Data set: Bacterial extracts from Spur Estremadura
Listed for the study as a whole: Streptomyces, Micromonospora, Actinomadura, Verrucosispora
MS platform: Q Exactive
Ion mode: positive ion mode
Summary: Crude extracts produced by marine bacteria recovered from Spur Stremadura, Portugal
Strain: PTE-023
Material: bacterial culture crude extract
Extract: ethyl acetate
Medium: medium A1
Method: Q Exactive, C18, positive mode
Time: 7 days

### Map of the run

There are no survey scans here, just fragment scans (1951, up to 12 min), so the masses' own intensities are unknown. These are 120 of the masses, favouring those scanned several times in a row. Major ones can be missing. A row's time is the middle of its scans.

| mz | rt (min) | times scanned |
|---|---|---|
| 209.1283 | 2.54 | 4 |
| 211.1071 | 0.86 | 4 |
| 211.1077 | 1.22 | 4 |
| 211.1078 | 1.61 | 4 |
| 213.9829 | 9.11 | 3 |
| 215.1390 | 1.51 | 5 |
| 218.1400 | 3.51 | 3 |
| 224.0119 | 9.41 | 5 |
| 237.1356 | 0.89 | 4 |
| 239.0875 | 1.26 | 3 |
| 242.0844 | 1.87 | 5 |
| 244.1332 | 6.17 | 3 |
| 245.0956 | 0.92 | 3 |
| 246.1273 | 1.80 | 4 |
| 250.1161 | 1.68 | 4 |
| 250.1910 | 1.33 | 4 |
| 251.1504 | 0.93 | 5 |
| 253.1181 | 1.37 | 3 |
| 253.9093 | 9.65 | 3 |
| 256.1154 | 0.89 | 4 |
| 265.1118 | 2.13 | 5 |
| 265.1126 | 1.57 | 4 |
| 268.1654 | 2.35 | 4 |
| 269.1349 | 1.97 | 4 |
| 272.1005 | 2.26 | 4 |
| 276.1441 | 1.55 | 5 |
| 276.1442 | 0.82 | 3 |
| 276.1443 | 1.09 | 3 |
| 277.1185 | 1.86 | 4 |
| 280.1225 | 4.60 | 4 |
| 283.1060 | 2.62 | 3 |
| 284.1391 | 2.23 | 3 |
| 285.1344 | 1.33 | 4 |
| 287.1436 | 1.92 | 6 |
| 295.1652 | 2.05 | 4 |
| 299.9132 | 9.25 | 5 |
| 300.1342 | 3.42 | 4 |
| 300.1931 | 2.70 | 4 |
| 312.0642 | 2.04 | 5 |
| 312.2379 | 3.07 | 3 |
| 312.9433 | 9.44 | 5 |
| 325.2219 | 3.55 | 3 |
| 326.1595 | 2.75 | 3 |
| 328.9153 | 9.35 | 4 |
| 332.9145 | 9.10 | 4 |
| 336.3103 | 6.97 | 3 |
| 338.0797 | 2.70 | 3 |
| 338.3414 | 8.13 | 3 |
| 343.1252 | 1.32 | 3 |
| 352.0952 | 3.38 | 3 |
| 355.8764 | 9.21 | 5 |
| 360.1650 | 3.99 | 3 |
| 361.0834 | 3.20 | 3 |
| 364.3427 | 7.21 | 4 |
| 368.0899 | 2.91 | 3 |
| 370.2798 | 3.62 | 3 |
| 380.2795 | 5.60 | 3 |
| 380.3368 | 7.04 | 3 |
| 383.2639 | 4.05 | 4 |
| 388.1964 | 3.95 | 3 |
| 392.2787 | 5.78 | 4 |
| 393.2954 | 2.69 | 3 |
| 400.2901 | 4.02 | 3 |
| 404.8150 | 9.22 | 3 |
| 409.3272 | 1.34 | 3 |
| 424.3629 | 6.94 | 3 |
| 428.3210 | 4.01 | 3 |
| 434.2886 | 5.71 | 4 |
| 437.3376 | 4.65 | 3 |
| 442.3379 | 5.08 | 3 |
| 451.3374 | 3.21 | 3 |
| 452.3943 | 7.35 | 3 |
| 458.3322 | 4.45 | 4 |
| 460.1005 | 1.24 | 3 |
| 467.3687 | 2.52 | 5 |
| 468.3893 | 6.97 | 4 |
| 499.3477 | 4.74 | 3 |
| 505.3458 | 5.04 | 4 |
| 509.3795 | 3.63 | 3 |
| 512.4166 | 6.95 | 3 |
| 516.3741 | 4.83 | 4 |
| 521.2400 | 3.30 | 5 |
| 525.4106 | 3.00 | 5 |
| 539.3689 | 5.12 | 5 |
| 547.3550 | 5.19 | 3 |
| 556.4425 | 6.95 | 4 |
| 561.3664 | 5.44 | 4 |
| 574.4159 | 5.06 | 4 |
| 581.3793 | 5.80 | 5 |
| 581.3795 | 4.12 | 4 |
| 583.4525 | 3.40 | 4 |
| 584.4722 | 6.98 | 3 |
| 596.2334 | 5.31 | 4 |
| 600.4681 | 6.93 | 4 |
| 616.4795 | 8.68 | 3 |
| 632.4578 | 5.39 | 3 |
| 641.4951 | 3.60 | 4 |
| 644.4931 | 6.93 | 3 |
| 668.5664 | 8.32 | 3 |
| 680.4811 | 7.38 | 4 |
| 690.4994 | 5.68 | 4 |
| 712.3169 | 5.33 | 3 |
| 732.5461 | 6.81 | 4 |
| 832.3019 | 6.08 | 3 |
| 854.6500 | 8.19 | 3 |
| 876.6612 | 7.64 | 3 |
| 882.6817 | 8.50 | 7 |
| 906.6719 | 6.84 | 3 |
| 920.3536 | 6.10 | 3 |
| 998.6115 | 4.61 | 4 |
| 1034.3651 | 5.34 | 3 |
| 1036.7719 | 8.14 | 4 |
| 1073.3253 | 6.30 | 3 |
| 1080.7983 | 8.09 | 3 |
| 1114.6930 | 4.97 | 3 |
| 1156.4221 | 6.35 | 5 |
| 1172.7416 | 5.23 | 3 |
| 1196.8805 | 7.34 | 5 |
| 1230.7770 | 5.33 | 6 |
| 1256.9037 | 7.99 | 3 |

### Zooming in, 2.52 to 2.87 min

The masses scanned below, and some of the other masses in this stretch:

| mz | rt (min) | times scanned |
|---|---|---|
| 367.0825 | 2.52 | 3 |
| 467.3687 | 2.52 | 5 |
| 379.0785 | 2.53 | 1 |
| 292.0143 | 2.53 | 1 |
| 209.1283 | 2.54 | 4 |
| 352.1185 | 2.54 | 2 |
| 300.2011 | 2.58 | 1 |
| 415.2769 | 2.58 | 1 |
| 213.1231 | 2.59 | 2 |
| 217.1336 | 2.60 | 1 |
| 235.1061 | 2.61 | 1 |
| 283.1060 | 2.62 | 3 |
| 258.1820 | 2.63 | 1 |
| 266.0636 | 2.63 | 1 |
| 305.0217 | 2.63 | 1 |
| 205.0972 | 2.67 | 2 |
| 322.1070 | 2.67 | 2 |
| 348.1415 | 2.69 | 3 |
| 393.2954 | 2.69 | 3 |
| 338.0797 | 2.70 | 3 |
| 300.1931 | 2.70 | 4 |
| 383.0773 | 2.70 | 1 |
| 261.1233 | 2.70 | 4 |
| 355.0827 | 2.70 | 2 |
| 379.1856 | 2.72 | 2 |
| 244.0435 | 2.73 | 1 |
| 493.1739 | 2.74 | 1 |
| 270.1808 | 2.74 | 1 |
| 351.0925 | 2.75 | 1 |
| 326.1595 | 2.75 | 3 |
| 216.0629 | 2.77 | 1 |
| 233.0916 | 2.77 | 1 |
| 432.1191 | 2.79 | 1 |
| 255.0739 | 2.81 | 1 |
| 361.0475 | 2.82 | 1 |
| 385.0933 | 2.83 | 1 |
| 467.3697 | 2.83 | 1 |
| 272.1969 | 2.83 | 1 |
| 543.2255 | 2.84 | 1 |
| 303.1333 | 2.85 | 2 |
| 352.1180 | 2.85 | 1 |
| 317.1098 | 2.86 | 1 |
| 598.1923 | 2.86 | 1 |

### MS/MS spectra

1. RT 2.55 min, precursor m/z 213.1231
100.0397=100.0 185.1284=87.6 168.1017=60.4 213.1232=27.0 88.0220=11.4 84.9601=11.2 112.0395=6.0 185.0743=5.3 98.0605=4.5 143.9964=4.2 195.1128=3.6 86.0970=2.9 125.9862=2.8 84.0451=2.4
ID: Likely formula C10H16N2O3 ([M+H]+, ion C10H17N2O3+).
Peak assignments: 98.0605 = C5H8NO+; 100.0397 = C4H6NO2+; 112.0395 = C5H6NO2+; 168.1017 = C9H14NO2+ (CH3NO lost); 185.1284 = C9H17N2O2+ (CO lost); 213.1232 = C10H17N2O3+ precursor

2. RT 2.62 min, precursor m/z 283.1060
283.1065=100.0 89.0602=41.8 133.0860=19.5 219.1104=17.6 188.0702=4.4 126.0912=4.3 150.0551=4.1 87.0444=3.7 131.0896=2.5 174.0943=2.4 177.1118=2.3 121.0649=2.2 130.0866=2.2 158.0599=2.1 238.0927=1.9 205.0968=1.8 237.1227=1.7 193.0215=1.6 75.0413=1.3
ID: [M+Na]+ of C14H16N2O3; a weak lead is cyclo(tyrosyl-prolyl), O=C1NC(Cc2ccc(O)cc2)C(=O)N2CCCC12 or something close to it. Class: Carboxylic acids and derivatives. This scan alone may not settle the call.
Possible structures for C14H16N2O3 [M+Na]+ (probability): cyclo(tyrosyl-prolyl), O=C1NC(Cc2ccc(O)cc2)C(=O)N2CCCC12 31%; something else 69%
Peak assignments: 87.0444 = C4H7O2+; 121.0649 = C8H9O+; 126.0912 = C7H12NO+; 130.0866 = C6H12NO2+; 150.0551 = C8H8NO2+; 158.0599 = C10H8NO+; 188.0702 = C11H10NO2+ (C3H6NNaO lost); 205.0968 = C11H13N2O2+ (C3H3NaO lost); 283.1065 = C14H16N2NaO3+ precursor

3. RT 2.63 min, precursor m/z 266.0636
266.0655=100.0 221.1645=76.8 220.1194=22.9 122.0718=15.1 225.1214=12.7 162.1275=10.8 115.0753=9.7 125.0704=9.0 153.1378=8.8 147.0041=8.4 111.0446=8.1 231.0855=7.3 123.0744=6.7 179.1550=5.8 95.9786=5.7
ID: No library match. No confident formula. Small ions: 111.0446 C6H7O2+.

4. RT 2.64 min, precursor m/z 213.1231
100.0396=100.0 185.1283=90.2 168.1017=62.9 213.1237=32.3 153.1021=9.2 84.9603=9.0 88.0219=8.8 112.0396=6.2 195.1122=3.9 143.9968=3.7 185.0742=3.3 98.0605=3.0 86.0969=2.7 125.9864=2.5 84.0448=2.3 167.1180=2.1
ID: Ion formula C10H17N2O3+; adduct and structure open.
Peak assignments: 100.0396 = C4H6NO2+; 112.0396 = C5H6NO2+; 153.1021 = C8H13N2O+ (C2H4O2 lost); 168.1017 = C9H14NO2+ (CH3NO lost); 185.1283 = C9H17N2O2+ (CO lost); 213.1237 = C10H17N2O3+ precursor

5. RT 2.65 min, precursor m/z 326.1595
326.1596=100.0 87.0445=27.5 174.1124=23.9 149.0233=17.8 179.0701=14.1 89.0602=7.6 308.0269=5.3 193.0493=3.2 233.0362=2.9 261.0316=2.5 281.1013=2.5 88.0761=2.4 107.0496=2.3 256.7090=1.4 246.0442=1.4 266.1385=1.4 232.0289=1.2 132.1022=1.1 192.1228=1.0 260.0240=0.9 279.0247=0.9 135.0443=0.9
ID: Ion formula probably C16H24NO6+.
Peak assignments: 87.0445 = C4H7O2+; 88.0761 = C4H10NO+; 89.0602 = C4H9O2+; 107.0496 = C7H7O+; 132.1022 = C6H14NO2+; 149.0233 = C8H5O3+; 174.1124 = C8H16NO3+; 179.0701 = C10H11O3+; 193.0493 = C10H9O4+; 266.1385 = C14H20NO4+ (C2H4O2 lost); 281.1013 = C14H17O6+ (C2H7N lost); 326.1596 = C16H24NO6+ precursor

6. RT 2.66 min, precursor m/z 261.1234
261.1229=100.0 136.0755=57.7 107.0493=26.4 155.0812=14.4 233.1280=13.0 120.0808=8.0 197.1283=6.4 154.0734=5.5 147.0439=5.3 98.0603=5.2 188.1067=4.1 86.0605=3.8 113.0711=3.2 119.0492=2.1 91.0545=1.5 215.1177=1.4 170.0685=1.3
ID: Formula C14H16N2O3, ion [M+H]+. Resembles cyclo(tyrosyl-prolyl) (O=C1C(Cc2ccc(O)cc2)N=C(O)C2CCCN12) but not peak for peak; possibly an isomer. Compound class: Carboxylic acids and derivatives.
Peak assignments: 98.0603 = C5H8NO+; 107.0493 = C7H7O+; 113.0711 = C5H9N2O+; 119.0492 = C8H7O+; 136.0755 = C8H10NO+; 147.0439 = C9H7O2+; 155.0812 = C7H11N2O2+; 188.1067 = C12H14NO+ (C2H3NO2 lost); 233.1280 = C13H17N2O2+ (CO lost); 261.1229 = C14H17N2O3+ precursor

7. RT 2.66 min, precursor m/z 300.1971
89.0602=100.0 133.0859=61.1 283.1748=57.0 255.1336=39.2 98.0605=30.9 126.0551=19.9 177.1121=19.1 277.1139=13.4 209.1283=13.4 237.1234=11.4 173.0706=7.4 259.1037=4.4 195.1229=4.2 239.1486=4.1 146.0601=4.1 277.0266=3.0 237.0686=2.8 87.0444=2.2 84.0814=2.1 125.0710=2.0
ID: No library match. No confident formula. Small ions: 98.0605 C5H8NO+, 89.0602 C4H9O2+. Often a marker: 89.0602 (polyethylene glycol unit); isomers are possible.

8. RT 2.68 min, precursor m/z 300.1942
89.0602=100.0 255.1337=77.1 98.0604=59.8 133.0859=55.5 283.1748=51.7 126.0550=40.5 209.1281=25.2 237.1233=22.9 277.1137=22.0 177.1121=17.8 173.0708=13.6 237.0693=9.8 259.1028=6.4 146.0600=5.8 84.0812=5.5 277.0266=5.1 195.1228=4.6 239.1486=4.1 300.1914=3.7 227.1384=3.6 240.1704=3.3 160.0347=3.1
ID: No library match. No confident formula. Small ions: 98.0604 C5H8NO+, 89.0602 C4H9O2+, 84.0812 C5H10N+. Often a marker: 89.0602 (polyethylene glycol unit); isomers are possible.

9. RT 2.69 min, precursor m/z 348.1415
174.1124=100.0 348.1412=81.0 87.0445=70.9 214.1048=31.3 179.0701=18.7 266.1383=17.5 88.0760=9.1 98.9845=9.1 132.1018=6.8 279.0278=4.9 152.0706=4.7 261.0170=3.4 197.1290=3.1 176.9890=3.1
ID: Ion formula probably C16H23NNaO6+.
Peak assignments: 87.0445 = C4H7O2+; 88.0760 = C4H10NO+; 132.1018 = C6H14NO2+; 152.0706 = C8H10NO2+; 174.1124 = C8H16NO3+; 179.0701 = C10H11O3+; 214.1048 = C8H17NNaO4+; 266.1383 = C14H20NO4+ (C2H3NaO2 lost); 348.1412 = C16H23NNaO6+ precursor

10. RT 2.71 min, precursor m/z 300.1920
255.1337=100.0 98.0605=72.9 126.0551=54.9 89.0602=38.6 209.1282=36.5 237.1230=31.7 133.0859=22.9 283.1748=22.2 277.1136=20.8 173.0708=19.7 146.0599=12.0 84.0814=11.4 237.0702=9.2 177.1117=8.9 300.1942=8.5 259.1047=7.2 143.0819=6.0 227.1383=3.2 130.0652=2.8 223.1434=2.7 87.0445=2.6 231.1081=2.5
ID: Likely formula C14H22N2O4 ([M+NH4]+, ion C14H26N3O4+). Class: Carboxylic acids and derivatives.
Peak assignments: 84.0814 = C5H10N+; 98.0605 = C5H8NO+; 126.0551 = C6H8NO2+; 143.0819 = C6H11N2O2+; 146.0599 = C9H8NO+; 209.1282 = C11H17N2O2+ (C3H9NO2 lost); 237.1230 = C12H17N2O3+; 255.1337 = C12H19N2O4+ (C2H7N lost); 300.1942 = C14H26N3O4+ precursor

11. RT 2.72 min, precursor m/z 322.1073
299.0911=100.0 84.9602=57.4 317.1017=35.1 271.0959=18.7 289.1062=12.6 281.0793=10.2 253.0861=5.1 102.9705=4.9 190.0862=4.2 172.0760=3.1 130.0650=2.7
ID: Likely calcium adduct ion: CaC13H20N3O4+.

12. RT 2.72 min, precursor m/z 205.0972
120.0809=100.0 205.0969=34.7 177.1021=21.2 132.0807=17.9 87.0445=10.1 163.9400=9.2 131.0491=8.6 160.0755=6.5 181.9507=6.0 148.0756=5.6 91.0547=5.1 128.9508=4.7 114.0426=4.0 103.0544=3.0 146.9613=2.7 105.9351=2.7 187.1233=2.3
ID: [M+H]+ of C11H12N2O2; a weak lead is O=C1CNC(=O)C(Cc2ccccc2)N1 or something close to it. Class: Carboxylic acids and derivatives.
Peak assignments: 87.0445 = C4H7O2+; 91.0547 = C7H7+; 120.0809 = C8H10N+ (C3H3NO2 lost); 131.0491 = C9H7O+ (C2H6N2O lost); 132.0807 = C9H10N+ (C2H3NO2 lost); 148.0756 = C9H10NO+ (C2H3NO lost); 160.0755 = C10H10NO+ (CH3NO lost); 177.1021 = C10H13N2O+ (CO lost); 205.0969 = C11H13N2O2+ precursor

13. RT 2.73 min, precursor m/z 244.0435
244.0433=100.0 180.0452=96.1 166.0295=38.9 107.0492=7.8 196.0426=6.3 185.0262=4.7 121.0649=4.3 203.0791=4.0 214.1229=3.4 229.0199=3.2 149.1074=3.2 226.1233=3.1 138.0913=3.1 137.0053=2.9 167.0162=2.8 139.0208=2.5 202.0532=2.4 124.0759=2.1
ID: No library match. Candidate ion formulas, none certain: C10H11FNO3S+ 0.24; C13H10NO2S+ 0.15.

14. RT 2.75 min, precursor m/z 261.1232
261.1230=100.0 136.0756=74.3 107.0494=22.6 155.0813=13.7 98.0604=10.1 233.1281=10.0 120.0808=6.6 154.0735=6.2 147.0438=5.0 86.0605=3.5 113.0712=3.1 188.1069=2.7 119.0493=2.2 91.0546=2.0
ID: Formula C14H16N2O3, ion [M+H]+. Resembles cyclo(tyrosyl-prolyl) (O=C1C(Cc2ccc(O)cc2)N=C(O)C2CCCN12) but not peak for peak; possibly an isomer. Class: Organic acids and derivatives / Carboxylic acids and derivatives.
Peak assignments: 98.0604 = C5H8NO+; 107.0494 = C7H7O+; 113.0712 = C5H9N2O+; 119.0493 = C8H7O+; 136.0756 = C8H10NO+; 147.0438 = C9H7O2+; 155.0813 = C7H11N2O2+; 188.1069 = C12H14NO+ (C2H3NO2 lost); 233.1281 = C13H17N2O2+ (CO lost); 261.1230 = C14H17N2O3+ precursor

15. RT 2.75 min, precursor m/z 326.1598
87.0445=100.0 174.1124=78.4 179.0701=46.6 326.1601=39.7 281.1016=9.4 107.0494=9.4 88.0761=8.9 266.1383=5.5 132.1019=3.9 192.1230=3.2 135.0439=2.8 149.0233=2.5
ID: Ion formula probably C16H24NO6+.
Peak assignments: 87.0445 = C4H7O2+; 88.0761 = C4H10NO+; 107.0494 = C7H7O+; 174.1124 = C8H16NO3+; 179.0701 = C10H11O3+; 266.1383 = C14H20NO4+ (C2H4O2 lost); 281.1016 = C14H17O6+ (C2H7N lost); 326.1601 = C16H24NO6+ precursor

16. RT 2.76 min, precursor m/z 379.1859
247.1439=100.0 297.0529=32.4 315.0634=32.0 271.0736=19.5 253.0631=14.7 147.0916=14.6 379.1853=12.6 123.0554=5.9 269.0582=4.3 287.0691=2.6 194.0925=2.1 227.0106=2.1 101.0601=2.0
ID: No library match. No confident formula. Neutral losses: C5H8O4 to 247.1439. Small ions: 147.0916 C9H11N2+.

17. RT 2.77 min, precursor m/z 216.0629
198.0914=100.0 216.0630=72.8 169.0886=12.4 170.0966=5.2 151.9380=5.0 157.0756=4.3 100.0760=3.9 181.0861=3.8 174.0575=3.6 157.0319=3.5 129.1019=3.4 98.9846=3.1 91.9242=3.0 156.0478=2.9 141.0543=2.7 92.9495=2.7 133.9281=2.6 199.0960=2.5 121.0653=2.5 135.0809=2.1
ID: Ion formula C10H11NNaO3+; adduct and structure open. This ion alone may not settle the call.

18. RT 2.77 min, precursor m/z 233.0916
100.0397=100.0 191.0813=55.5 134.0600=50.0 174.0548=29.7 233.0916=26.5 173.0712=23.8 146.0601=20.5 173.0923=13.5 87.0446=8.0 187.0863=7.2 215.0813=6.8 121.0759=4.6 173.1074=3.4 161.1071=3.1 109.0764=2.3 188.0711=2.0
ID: Ion formula C12H13N2O3+; adduct and structure open.
Peak assignments: 87.0446 = C4H7O2+; 100.0397 = C4H6NO2+; 121.0759 = C7H9N2+; 134.0600 = C8H8NO+ (C4H5NO2 lost); 146.0601 = C9H8NO+ (C3H5NO2 lost); 173.0712 = C10H9N2O+ (C2H4O2 lost); 174.0548 = C10H8NO2+ (C2H5NO lost); 187.0863 = C11H11N2O+ (CH2O2 lost); 191.0813 = C10H11N2O2+ (C2H2O lost); 215.0813 = C12H11N2O2+ (H2O lost); 233.0916 = C12H13N2O3+ precursor

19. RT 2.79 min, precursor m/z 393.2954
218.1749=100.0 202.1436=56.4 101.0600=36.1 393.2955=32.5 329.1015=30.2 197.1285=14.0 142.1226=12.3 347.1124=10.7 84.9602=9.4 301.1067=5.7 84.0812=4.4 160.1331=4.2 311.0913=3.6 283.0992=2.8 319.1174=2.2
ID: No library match. Candidate ion formulas, none certain: C19H41N2O6+ 0.26. Small ions: 101.0600 C5H9O2+.

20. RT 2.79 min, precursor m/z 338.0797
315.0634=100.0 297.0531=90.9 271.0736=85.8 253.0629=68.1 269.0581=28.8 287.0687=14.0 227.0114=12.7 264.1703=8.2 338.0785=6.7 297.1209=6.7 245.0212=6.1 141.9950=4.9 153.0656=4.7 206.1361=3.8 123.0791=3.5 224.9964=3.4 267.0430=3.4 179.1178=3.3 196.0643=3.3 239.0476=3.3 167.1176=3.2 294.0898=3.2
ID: Likely iron adduct ion: FeC13H20N3O4+. This scan alone may not settle the call.

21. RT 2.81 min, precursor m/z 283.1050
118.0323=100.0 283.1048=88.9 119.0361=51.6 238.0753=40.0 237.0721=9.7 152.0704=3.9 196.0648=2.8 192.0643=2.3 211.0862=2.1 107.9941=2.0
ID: Ion formula probably C14H16N2NaO3+. This scan alone may not settle the call.

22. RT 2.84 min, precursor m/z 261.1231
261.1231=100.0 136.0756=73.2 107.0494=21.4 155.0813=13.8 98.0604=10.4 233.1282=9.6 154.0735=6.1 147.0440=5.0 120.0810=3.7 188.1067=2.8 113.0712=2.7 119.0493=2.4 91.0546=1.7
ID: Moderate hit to cyclo(tyrosyl-prolyl), O=C1C(Cc2ccc(O)cc2)N=C(O)C2CCCN12; C14H16N2O3 as [M+H]+. The formula is firmer than the structure. Compound class: Organic acids and derivatives / Carboxylic acids and derivatives.
Peak assignments: 98.0604 = C5H8NO+; 107.0494 = C7H7O+; 113.0712 = C5H9N2O+; 119.0493 = C8H7O+; 136.0756 = C8H10NO+; 147.0440 = C9H7O2+; 155.0813 = C7H11N2O2+; 188.1067 = C12H14NO+ (C2H3NO2 lost); 233.1282 = C13H17N2O2+ (CO lost); 261.1231 = C14H17N2O3+ precursor

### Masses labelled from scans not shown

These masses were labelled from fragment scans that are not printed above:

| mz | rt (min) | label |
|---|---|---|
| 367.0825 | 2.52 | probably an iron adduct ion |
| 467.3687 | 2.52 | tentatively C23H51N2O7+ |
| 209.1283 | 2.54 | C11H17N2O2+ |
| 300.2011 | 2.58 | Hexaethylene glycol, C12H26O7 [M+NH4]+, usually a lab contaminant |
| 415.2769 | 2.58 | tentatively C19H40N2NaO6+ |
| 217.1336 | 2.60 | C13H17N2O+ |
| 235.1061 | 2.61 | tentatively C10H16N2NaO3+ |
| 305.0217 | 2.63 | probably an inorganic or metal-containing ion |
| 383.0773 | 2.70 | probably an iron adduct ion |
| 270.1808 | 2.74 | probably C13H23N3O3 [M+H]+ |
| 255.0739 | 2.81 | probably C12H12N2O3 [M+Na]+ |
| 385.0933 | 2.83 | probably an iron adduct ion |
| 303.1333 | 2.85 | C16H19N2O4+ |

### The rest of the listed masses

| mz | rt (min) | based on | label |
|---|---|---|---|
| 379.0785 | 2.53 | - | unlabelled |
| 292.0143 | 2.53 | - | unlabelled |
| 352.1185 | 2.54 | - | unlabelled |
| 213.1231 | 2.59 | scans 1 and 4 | probably C10H16N2O3 [M+H]+ |
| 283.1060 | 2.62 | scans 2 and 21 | tentatively cyclo(tyrosyl-prolyl) or an isomer, C14H16N2O3 [M+Na]+ |
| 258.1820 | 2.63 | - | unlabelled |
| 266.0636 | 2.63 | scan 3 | unlabelled |
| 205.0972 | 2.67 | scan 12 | tentatively O=C1CNC(=O)C(Cc2ccccc2)N1 or an isomer, C11H12N2O2 [M+H]+ |
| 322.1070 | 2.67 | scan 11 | probably a calcium adduct ion |
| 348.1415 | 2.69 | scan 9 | tentatively C16H23NNaO6+ |
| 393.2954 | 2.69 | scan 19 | unlabelled |
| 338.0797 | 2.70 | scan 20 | probably an iron adduct ion |
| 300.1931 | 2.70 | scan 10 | probably C14H22N2O4 [M+NH4]+ |
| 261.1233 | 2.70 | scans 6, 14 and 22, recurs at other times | tentatively cyclo(tyrosyl-prolyl) or an isomer, C14H16N2O3 [M+H]+ (perhaps background, or a peak's tail) |
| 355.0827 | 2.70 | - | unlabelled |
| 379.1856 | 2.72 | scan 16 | unlabelled |
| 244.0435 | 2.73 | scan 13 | unlabelled |
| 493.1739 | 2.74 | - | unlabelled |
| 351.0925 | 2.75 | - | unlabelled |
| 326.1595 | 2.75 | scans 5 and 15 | tentatively C16H24NO6+ |
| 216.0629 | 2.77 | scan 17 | probably C10H11NNaO3+ |
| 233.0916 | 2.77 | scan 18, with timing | probably [M+H]+ of the molecule that gives 255.0739 (C12H12N2O3) |
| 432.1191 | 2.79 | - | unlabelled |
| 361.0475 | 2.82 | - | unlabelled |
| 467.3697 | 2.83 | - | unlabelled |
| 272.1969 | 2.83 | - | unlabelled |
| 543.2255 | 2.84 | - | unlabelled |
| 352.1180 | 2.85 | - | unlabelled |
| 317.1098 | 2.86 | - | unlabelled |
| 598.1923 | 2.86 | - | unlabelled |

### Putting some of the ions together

- At 2.81 min, 2 masses probably come from one molecule, C12H12N2O3: 255.0739 [M+Na]+ and 233.0916 [M+H]+.